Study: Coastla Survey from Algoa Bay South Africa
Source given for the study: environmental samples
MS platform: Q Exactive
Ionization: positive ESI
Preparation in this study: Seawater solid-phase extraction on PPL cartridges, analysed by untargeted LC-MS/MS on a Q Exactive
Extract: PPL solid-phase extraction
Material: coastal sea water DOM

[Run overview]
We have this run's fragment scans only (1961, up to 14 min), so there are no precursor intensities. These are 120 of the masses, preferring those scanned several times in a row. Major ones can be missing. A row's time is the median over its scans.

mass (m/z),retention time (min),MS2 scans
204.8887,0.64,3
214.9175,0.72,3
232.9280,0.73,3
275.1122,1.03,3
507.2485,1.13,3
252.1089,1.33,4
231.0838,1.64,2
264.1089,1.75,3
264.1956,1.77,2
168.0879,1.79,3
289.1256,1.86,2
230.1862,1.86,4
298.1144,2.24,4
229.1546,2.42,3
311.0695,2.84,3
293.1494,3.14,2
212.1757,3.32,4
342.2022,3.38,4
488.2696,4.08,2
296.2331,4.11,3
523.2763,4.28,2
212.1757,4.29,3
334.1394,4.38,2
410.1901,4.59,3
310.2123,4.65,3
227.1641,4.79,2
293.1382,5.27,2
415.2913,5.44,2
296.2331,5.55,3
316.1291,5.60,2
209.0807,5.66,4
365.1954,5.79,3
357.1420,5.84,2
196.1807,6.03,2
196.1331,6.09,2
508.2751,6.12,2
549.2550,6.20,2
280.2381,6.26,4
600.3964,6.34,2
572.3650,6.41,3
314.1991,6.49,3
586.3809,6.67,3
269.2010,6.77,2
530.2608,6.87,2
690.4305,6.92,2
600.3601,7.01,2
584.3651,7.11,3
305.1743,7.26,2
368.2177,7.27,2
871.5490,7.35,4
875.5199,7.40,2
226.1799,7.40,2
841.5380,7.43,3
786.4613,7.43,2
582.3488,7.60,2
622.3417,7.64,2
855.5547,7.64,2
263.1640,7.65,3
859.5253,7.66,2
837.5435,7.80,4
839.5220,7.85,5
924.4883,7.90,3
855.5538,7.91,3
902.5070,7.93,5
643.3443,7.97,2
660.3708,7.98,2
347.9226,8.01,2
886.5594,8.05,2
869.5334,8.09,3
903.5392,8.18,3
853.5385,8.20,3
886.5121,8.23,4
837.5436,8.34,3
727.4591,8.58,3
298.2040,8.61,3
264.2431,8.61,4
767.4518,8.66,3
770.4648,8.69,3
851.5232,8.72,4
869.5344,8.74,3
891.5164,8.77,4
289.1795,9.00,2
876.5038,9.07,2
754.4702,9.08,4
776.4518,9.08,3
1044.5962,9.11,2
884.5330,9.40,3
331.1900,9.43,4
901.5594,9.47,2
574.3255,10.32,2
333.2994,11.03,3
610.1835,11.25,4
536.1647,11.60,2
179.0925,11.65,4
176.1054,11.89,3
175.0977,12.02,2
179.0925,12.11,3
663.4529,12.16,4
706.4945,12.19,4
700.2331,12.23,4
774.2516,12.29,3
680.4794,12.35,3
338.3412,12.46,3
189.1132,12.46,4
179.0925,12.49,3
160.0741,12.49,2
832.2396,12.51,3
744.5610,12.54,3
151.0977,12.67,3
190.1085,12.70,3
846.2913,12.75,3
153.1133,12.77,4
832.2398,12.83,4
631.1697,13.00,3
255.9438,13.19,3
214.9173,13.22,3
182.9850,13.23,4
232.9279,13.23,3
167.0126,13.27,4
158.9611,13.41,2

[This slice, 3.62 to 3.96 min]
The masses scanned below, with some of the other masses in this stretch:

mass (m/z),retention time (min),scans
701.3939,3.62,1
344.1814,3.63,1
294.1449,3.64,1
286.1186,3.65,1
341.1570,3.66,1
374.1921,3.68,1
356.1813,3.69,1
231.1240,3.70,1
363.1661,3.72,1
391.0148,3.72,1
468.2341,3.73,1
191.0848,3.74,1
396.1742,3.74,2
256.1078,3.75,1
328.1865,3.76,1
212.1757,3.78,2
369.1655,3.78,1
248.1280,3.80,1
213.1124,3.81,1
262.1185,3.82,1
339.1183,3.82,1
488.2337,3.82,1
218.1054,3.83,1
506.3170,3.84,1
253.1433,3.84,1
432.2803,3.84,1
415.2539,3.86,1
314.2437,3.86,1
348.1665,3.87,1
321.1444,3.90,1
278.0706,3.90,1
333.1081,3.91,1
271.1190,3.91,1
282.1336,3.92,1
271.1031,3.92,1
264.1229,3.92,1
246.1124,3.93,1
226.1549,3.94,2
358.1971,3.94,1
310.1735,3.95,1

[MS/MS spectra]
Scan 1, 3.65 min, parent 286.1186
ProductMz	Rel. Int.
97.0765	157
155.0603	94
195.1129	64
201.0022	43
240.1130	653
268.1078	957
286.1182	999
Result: Ion C15H16N3O3+, likely [M+H]+ of C15H15N3O3; structure open. Estimated probability 0.79.
Assigned peaks:
  97.0765: C5H9N2+
  155.0603: C10H7N2+
  240.1130: C14H14N3O+ loss of CH2O2
  268.1078: C15H14N3O2+ loss of H2O
  286.1182: C15H16N3O3+ (precursor)

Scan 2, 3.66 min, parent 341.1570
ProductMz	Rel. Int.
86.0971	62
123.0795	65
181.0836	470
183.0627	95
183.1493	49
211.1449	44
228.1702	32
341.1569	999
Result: Small ions: 86.0971 C5H12N+. No confident formula. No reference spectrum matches.

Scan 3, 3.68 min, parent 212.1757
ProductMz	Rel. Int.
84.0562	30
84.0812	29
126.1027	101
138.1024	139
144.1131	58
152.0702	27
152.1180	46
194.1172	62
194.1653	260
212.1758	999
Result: Ion formula probably C11H22N3O+. Estimated probability 0.62.
Assigned peaks:
  84.0562: C3H6N3+
  84.0812: C5H10N+
  126.1027: C6H12N3+ loss of C5H10O
  138.1024: C7H12N3+ loss of C4H10O
  144.1131: C6H14N3O+ loss of C5H8
  152.1180: C8H14N3+ loss of C3H8O
  194.1653: C11H20N3+ loss of H2O
  212.1758: C11H22N3O+ (precursor)

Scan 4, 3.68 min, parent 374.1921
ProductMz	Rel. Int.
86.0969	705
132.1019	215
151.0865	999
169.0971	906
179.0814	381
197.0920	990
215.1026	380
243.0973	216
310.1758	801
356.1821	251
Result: Ion C16H28N3O7+, likely [M+H]+ of C16H27N3O7; structure open. Estimated probability 0.90.
Assigned peaks:
  86.0969: C5H12N+
  132.1019: C6H14NO2+
  151.0865: C8H11N2O+
  169.0971: C8H13N2O2+
  179.0814: C9H11N2O2+
  197.0920: C9H13N2O3+
  215.1026: C9H15N2O4+
  243.0973: C10H15N2O5+
  310.1758: C15H24N3O4+ loss of CH2O2 + H2O
  356.1821: C16H26N3O6+ loss of H2O

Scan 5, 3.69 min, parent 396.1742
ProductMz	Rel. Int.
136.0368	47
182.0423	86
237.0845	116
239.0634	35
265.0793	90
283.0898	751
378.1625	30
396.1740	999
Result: Comes out with scan 4, and the two masses fit one molecule, C16H27N3O7, as [M+H]+ there and [M+Na]+ here. That would make the ion C16H27N3NaO7+.
Assigned peaks:
  136.0368: C5H7NNaO2+
  182.0423: C6H9NNaO4+
  237.0845: C9H14N2NaO4+
  265.0793: C10H14N2NaO5+
  283.0898: C10H16N2NaO6+
  396.1740: C16H27N3NaO7+ (precursor)

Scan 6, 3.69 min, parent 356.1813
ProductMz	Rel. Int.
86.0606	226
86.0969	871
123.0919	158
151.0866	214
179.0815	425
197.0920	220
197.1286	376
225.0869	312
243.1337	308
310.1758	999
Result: Elutes with scan 4, and the two masses fit one molecule, C16H27N3O7, as [M+H]+ there and [M+H-H2O]+ here. That would make the ion C16H26N3O6+.
Assigned peaks:
  86.0606: C4H8NO+
  86.0969: C5H12N+
  123.0919: C7H11N2+
  151.0866: C8H11N2O+
  179.0815: C9H11N2O2+
  197.0920: C9H13N2O3+
  197.1286: C10H17N2O2+
  225.0869: C10H13N2O4+
  243.1337: C11H19N2O4+
  310.1758: C15H24N3O4+ loss of CH2O2

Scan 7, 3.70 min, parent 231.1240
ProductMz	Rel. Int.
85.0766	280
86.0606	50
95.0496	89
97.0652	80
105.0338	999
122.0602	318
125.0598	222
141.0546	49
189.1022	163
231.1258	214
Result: Ion formula probably C12H15N4O+. Estimated probability 0.70.
Structure candidates for C12H14N4O [M+H]+, most likely first:
  N#CCCCN=C(N)NC(=O)c1ccccc1 (in silico) 13%
  other 87%
Assigned peaks:
  85.0766: C4H9N2+
  86.0606: C4H8NO+
  95.0496: C6H7O+
  97.0652: C6H9O+
  105.0338: C7H5O+
  122.0602: C7H8NO+
  189.1022: C11H13N2O+ loss of CH2N2
  231.1258: C12H15N4O+ (precursor)

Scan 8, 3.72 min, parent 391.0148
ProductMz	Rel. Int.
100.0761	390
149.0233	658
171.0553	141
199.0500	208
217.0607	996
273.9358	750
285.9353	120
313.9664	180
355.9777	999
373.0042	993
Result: Neutral losses: H2O + NH3 to 355.9777. Small ions: 100.0761 C5H10NO+. No confident formula. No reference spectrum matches.

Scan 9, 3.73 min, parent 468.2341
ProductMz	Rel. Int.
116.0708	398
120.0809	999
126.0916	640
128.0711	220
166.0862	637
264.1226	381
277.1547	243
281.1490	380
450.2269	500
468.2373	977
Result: Small ions: 128.0711 C6H10NO2+, 126.0916 C7H12NO+, 120.0809 C8H10N+, 116.0708 C5H10NO2+. Commonly read as 120.0809 (phenylalanine immonium), though other structures fit. Tentative formulas, best first: C23H38N3O3S2+ 0.09. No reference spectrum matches.

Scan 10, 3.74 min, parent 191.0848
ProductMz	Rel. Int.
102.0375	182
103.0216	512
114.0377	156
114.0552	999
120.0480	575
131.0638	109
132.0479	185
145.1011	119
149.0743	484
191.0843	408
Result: Ion C7H15N2O2S+, likely [M+H]+ of C7H14N2O2S; structure open. Estimated probability 0.88.
Structure candidates for C7H14N2O2S [M+H]+, most likely first:
  S-[2-(3-aminopropanoylamino)ethyl] ethanethioate, CC(=O)SCCNC(=O)CCN 38%
  CC(=O)NCCC(=O)SCCN (in silico) 4%
  other 58%
Assigned peaks:
  102.0375: C4H8NS+ loss of C3H7NO2
  103.0216: C4H7OS+ loss of C3H8N2O
  114.0377: C5H8NS+ loss of C2H7NO2
  114.0552: C5H8NO2+ loss of C2H7NS
  120.0480: C4H10NOS+ loss of C3H5NO
  131.0638: C5H11N2S+ loss of C2H4O2
  132.0479: C5H10NOS+ loss of C2H5NO
  149.0743: C5H13N2OS+ loss of C2H2O
  191.0843: C7H15N2O2S+ (precursor)

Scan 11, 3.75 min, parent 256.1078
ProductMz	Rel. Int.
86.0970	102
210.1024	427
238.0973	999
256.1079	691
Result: The ion is C14H14N3O2+. Estimated probability 0.98.
Assigned peaks:
  210.1024: C13H12N3+ loss of CH2O2
  238.0973: C14H12N3O+ loss of H2O
  256.1079: C14H14N3O2+ (precursor)

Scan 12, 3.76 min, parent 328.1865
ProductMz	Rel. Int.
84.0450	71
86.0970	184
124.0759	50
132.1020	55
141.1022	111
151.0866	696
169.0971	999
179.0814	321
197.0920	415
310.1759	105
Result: The ion is C15H26N3O5+. Estimated probability 0.99. Likely class: Carboxylic acids and derivatives.
Assigned peaks:
  84.0450: C4H6NO+
  86.0970: C5H12N+
  124.0759: C7H10NO+
  132.1020: C6H14NO2+
  141.1022: C7H13N2O+
  151.0866: C8H11N2O+
  169.0971: C8H13N2O2+
  179.0814: C9H11N2O2+
  197.0920: C9H13N2O3+
  310.1759: C15H24N3O4+ loss of H2O

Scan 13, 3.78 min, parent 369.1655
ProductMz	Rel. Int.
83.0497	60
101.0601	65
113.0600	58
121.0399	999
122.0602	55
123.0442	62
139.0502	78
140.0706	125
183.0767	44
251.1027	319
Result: Tentative formulas, best first: C17H25N2O7+ 0.69. Top candidate: [M+H]+ of C17H24N2O7. Under C17H25N2O7+: assigned product ions: 251.1027 C12H15N2O4+, 183.0767 C8H11N2O3+, 140.0706 C7H10NO2+, 139.0502 C6H7N2O2+, 122.0602 C7H8NO+, 121.0399 C6H5N2O+, 113.0600 C6H9O2+, 101.0601 C5H9O2+, 83.0497 C5H7O+. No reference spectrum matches.

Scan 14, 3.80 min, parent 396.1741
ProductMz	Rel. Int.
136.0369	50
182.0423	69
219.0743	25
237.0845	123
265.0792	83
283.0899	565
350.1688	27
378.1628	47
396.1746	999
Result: Comes out with scan 4, and together they fit one molecule, C16H27N3O7, as [M+H]+ there and [M+Na]+ here. The ion is then C16H27N3NaO7+.
Assigned peaks:
  136.0369: C5H7NNaO2+
  182.0423: C6H9NNaO4+
  219.0743: C9H12N2NaO3+
  237.0845: C9H14N2NaO4+
  265.0792: C10H14N2NaO5+
  283.0899: C10H16N2NaO6+
  350.1688: C15H25N3NaO5+ loss of CH2O2
  396.1746: C16H27N3NaO7+ (precursor)

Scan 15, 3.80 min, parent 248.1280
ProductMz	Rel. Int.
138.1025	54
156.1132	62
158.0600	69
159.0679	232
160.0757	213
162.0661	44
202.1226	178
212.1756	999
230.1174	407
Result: The ion is C14H18NO3+. Estimated probability 0.96.
Assigned peaks:
  158.0600: C10H8NO+ loss of C4H10O2
  159.0679: C10H9NO+•
  160.0757: C10H10NO+ loss of C4H8O2
  202.1226: C13H16NO+ loss of CH2O2
  230.1174: C14H16NO2+ loss of H2O

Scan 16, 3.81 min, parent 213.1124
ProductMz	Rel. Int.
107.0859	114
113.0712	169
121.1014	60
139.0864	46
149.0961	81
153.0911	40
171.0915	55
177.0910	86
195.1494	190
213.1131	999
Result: Ion formula probably C11H17O4+. Estimated probability 0.81.
Assigned peaks:
  107.0859: C8H11+
  121.1014: C9H13+ loss of C2H4O4
  149.0961: C10H13O+ loss of CH2O2 + H2O
  153.0911: C9H13O2+ loss of C2H4O2
  177.0910: C11H13O2+ loss of 2 H2O
  213.1131: C11H17O4+ (precursor)

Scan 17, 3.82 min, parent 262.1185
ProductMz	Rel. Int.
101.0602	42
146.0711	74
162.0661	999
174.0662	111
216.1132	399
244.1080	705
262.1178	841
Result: Ion formula probably C13H16N3O3+. Estimated probability 0.60.
Assigned peaks:
  101.0602: C5H9O2+
  146.0711: C8H8N3+
  162.0661: C8H8N3O+
  174.0662: C9H8N3O+ loss of C4H8O2
  216.1132: C12H14N3O+ loss of CH2O2
  244.1080: C13H14N3O2+ loss of H2O
  262.1178: C13H16N3O3+ (precursor)

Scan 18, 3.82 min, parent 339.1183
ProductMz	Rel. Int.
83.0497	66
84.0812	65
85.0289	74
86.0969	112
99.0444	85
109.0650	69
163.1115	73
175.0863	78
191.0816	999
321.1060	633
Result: Ion C15H19N2O7+, likely [M+H]+ of C15H18N2O7; structure open. Estimated probability 0.80.
Structure candidates for C15H18N2O7 [M+H]+, most likely first:
  Cc1cc2[nH]c(=O)c(=O)n(C(O)C(O)C(=O)C(O)CO)c2cc1C (in silico) 5%
  Cc1cc2[nH]c(=O)c(=O)n(C(O)C(O)C(O)C(=O)CO)c2cc1C (in silico) 5%
  other 90%
Assigned peaks:
  83.0497: C5H7O+
  84.0812: C5H10N+
  85.0289: C4H5O2+
  86.0969: C5H12N+
  99.0444: C5H7O2+
  109.0650: C7H9O+
  163.1115: C11H15O+
  175.0863: C10H11N2O+
  191.0816: C10H11N2O2+

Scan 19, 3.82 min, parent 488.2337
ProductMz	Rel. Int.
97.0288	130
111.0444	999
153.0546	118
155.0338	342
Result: Ion formula probably C19H38NO13+. Estimated probability 0.73.
Assigned peaks:
  97.0288: C5H5O2+
  111.0444: C6H7O2+
  153.0546: C8H9O3+
  155.0338: C7H7O4+

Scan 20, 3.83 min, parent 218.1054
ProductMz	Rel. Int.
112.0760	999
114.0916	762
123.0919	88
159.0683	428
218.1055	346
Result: Small ions: 123.0919 C7H11N2+, 114.0916 C6H12NO+, 112.0760 C6H10NO+. Tentative formulas, best first: C9H17ClN3O+ 0.09. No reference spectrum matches.

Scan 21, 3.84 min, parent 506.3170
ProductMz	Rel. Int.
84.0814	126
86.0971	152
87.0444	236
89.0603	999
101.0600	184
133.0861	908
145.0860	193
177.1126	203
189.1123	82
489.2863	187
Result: Ion C21H48NO12+, likely [M+NH4]+ of C21H44O12; structure open. Estimated probability 0.96.
Structure candidates for C21H44O12 [M+NH4]+, most likely first:
  OCCOCCOCCOCCOCCOCC(O)COCCOCCOCCOCCO (in silico) 6%
  OCCOCCOCCOCCOCCOCCOCC(O)COCCOCCOCCO (in silico) 6%
  other 88%
Assigned peaks:
  87.0444: C4H7O2+
  89.0603: C4H9O2+
  101.0600: C5H9O2+
  133.0861: C6H13O3+
  145.0860: C7H13O3+
  177.1126: C8H17O4+
  189.1123: C9H17O4+

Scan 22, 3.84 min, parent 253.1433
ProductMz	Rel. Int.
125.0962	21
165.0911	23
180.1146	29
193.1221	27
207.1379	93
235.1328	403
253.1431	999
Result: Ion C14H21O4+, likely [M+H]+ of C14H20O4; structure open. Estimated probability 0.93.
Assigned peaks:
  125.0962: C8H13O+
  165.0911: C10H13O2+ loss of C4H8O2
  193.1221: C12H17O2+ loss of C2H4O2
  207.1379: C13H19O2+ loss of CH2O2
  235.1328: C14H19O3+ loss of H2O
  253.1431: C14H21O4+ (precursor)

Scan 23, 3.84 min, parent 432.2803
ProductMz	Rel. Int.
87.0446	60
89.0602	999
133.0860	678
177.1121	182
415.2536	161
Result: Likely Nonaethylene glycol, OCCOCCOCCOCCOCCOCCOCCOCCOCCO (C18H38O10, [M+NH4]+). Estimated probability 0.88.
Structure candidates for C18H38O10 [M+NH4]+, most likely first:
  Nonaethylene glycol, OCCOCCOCCOCCOCCOCCOCCOCCOCCO 88%
  other 12%
Assigned peaks:
  87.0446: C4H7O2+
  89.0602: C4H9O2+ (*CCOCCO)
  133.0860: C6H13O3+ (*CCOCCOCCO)
  177.1121: C8H17O4+ (*CCOCCOCCOCCO)
  415.2536: C18H39O10+ loss of NH3

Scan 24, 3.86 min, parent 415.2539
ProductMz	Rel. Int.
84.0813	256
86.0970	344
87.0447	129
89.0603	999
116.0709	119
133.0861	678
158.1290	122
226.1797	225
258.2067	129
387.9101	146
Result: Elutes with scan 23, and together they fit one molecule, C18H38O10, as [M+NH4]+ there and [M+H]+ here. Without that clue: Small ions: 158.1290 C7H16N3O+, 133.0861 C6H13O3+, 116.0709 C5H10NO2+, 89.0603 C4H9O2+, 87.0447 C4H7O2+, 86.0970 C5H12N+, 84.0813 C5H10N+. Commonly read as 133.0861 (polyethylene glycol unit), 89.0603 (polyethylene glycol unit), 86.0970 (leucine or isoleucine immonium), though other structures fit. No confident formula. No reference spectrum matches.

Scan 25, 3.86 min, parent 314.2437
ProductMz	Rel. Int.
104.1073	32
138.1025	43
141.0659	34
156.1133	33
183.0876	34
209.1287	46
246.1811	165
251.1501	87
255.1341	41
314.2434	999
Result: Neutral losses: C5H8 to 246.1811. Small ions: 156.1133 C7H14N3O+, 141.0659 C6H9N2O2+, 138.1025 C7H12N3+, 104.1073 C5H14NO+. Commonly read as 104.1073 (choline), though other structures fit. No confident formula. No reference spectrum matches.

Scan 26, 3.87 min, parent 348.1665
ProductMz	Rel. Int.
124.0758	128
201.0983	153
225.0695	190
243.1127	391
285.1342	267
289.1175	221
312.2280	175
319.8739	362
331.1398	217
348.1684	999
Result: Ion formula probably C16H22N5O4+. Estimated probability 0.58.
Assigned peaks:
  124.0758: C7H10NO+
  201.0983: C7H13N4O3+
  243.1127: C14H15N2O2+
  285.1342: C15H17N4O2+ loss of CH5NO2
  289.1175: C13H15N5O3+•
  331.1398: C16H19N4O4+ loss of NH3
  348.1684: C16H22N5O4+ (precursor)

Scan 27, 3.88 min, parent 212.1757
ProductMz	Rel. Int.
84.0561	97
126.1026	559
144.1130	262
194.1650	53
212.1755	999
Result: Ion C11H22N3O+, likely [M+H]+ of C11H21N3O; structure open. Estimated probability 0.80.
Assigned peaks:
  84.0561: C3H6N3+
  126.1026: C6H12N3+ loss of C5H10O
  144.1130: C6H14N3O+ loss of C5H8
  194.1650: C11H20N3+ loss of H2O
  212.1755: C11H22N3O+ (precursor)

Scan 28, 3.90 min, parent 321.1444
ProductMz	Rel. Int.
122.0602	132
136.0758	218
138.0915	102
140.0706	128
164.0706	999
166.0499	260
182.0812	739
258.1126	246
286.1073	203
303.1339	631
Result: Ion C16H21N2O5+, likely [M+H]+ of C16H20N2O5; structure open. Estimated probability 0.74.
Assigned peaks:
  122.0602: C7H8NO+
  136.0758: C8H10NO+
  138.0915: C8H12NO+
  140.0706: C7H10NO2+
  164.0706: C9H10NO2+
  166.0499: C8H8NO3+
  182.0812: C9H12NO3+
  258.1126: C15H16NO3+ loss of CH5NO2
  286.1073: C16H16NO4+ loss of H2O + NH3
  303.1339: C16H19N2O4+ loss of H2O

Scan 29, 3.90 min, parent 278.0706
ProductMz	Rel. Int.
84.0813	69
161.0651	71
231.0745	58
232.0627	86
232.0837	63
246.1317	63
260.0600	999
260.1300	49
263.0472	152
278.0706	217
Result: Ion formula probably C11H12N5O2S+. Estimated probability 0.63.
Assigned peaks:
  232.0837: C10H10N5O2+ loss of CH2S
  260.0600: C11H10N5OS+ loss of H2O
  263.0472: C10H9N5O2S+•
  278.0706: C11H12N5O2S+ (precursor)

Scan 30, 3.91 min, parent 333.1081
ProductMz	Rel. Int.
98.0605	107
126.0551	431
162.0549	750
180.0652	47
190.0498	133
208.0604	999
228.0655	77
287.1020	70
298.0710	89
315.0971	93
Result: Ion C16H17N2O6+, likely [M+H]+ of C16H16N2O6; structure open. Estimated probability 0.95.
Assigned peaks:
  98.0605: C5H8NO+
  126.0551: C6H8NO2+
  162.0549: C9H8NO2+
  180.0652: C9H10NO3+
  190.0498: C10H8NO3+
  208.0604: C10H10NO4+
  228.0655: C13H10NO3+
  298.0710: C16H12NO5+ loss of H2O + NH3
  315.0971: C16H15N2O5+ loss of H2O

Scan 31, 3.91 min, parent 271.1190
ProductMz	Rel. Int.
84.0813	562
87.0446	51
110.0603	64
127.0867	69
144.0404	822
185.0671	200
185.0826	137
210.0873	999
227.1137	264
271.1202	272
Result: Small ions: 127.0867 C6H11N2O+, 110.0603 C6H8NO+, 87.0446 C4H7O2+, 84.0813 C5H10N+. Commonly read as 84.0813 (lysine or pipecolate immonium), though other structures fit. No confident formula. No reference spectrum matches.

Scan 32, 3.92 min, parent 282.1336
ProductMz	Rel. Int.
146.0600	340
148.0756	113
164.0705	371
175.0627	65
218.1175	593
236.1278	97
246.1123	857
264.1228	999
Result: Ion C14H20NO5+, likely [M+H]+ of C14H19NO5; structure open. Estimated probability 0.97.
Assigned peaks:
  146.0600: C9H8NO+
  148.0756: C9H10NO+
  164.0705: C9H10NO2+
  218.1175: C13H16NO2+ loss of CH2O2 + H2O
  236.1278: C13H18NO3+ loss of CH2O2
  246.1123: C14H16NO3+ loss of 2 H2O
  264.1228: C14H18NO4+ loss of H2O

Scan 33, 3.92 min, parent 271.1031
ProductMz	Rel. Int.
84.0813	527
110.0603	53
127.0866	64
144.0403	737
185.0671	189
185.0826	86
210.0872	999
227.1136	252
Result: Neutral losses: CO2 to 227.1136. Tentative formulas, best first: C10H15N4O5+ 0.72. Top candidate: [M+H]+ of C10H14N4O5. Under C10H15N4O5+: fragments: 227.1136 C9H15N4O3+, 210.0872 C9H12N3O3+, 185.0671 C6H9N4O3+, 144.0403 C4H6N3O3+, 127.0866 C6H11N2O+, 110.0603 C6H8NO+, 84.0813 C5H10N+. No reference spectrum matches.

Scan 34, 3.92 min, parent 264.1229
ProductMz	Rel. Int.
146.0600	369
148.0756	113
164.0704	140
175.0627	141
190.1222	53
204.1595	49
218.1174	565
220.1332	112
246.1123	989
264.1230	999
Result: Elutes with scan 32, and the two masses fit one molecule, C14H19NO5, as [M+H]+ there and [M+H-H2O]+ here. The ion is then C14H18NO4+.
Assigned peaks:
  146.0600: C9H8NO+
  148.0756: C9H10NO+
  164.0704: C9H10NO2+
  175.0627: C10H9NO2+•
  190.1222: C12H16NO+ loss of C2H2O3
  218.1174: C13H16NO2+ loss of CH2O2
  220.1332: C13H18NO2+ loss of CO2
  246.1123: C14H16NO3+ loss of H2O
  264.1230: C14H18NO4+ (precursor)

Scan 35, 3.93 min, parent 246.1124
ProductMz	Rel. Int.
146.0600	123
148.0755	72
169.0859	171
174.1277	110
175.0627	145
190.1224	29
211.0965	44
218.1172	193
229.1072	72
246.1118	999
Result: Comes out with scan 32, and together they fit one molecule, C14H19NO5, as [M+H]+ there and [M+H-2H2O]+ here. So this ion is probably C14H16NO3+.
Assigned peaks:
  146.0600: C9H8NO+
  148.0755: C9H10NO+ loss of C5H6O2
  169.0859: C9H13O3+ loss of C5H3N
  174.1277: C12H16N+ loss of C2O3
  175.0627: C10H9NO2+•
  190.1224: C12H16NO+ loss of C2O2
  218.1172: C13H16NO2+ loss of CO
  246.1118: C14H16NO3+ (precursor)

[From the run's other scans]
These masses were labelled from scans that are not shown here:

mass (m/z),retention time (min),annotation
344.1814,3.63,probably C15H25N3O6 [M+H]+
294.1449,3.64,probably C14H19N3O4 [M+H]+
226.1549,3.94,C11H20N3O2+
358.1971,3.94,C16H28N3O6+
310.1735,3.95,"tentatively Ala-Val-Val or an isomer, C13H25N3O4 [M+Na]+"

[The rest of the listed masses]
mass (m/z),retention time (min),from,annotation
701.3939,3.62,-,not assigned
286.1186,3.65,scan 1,probably C15H15N3O3 [M+H]+
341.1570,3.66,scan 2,not assigned
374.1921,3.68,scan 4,probably C16H27N3O7 [M+H]+
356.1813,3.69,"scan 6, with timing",probably [M+H-H2O]+ of the molecule that gives 374.1921 (C16H27N3O7)
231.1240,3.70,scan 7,tentatively C12H15N4O+
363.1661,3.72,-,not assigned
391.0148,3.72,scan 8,not assigned
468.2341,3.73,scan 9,not assigned
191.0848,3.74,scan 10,probably C7H14N2O2S [M+H]+
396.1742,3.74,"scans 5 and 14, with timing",probably [M+Na]+ of the molecule that gives 374.1921 (C16H27N3O7)
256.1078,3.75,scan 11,C14H14N3O2+
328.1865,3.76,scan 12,C15H26N3O5+
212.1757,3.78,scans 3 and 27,probably C11H21N3O [M+H]+
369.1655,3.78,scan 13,not assigned
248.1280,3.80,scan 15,C14H18NO3+
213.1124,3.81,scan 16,tentatively C11H17O4+
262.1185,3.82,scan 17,tentatively C13H16N3O3+
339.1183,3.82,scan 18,probably C15H18N2O7 [M+H]+
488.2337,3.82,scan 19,tentatively C19H38NO13+
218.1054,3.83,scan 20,not assigned
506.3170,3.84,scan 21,probably C21H44O12 [M+NH4]+
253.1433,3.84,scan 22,probably C14H20O4 [M+H]+
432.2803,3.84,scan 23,"likely Nonaethylene glycol, C18H38O10 [M+NH4]+, usually a lab contaminant"
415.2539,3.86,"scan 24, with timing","probably [M+H]+ of the molecule that gives 432.2803 (likely Nonaethylene glycol), usually a lab contaminant"
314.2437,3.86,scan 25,not assigned
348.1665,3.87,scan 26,tentatively C16H22N5O4+
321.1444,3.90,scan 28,probably C16H20N2O5 [M+H]+
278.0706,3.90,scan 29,tentatively C11H12N5O2S+
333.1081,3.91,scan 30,probably C16H16N2O6 [M+H]+
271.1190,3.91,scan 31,not assigned
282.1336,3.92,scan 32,probably C14H19NO5 [M+H]+
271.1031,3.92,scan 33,not assigned
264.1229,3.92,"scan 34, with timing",probably [M+H-H2O]+ of the molecule that gives 282.1336 (C14H19NO5)
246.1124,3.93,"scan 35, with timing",probably [M+H-2H2O]+ of the molecule that gives 282.1336 (C14H19NO5)

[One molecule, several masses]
- At 3.68 min, 3 masses probably come from one molecule, C16H27N3O7: 374.1921 [M+H]+, 396.1742 [M+Na]+ and 356.1813 [M+H-H2O]+.
- At 3.84 min, 2 masses probably come from one molecule, likely Nonaethylene glycol (C18H38O10), usually a lab contaminant: 432.2803 [M+NH4]+ and 415.2539 [M+H]+.
- At 3.92 min, 3 masses probably come from one molecule, C14H19NO5: 282.1336 [M+H]+, 264.1229 [M+H-H2O]+ and 246.1124 [M+H-2H2O]+.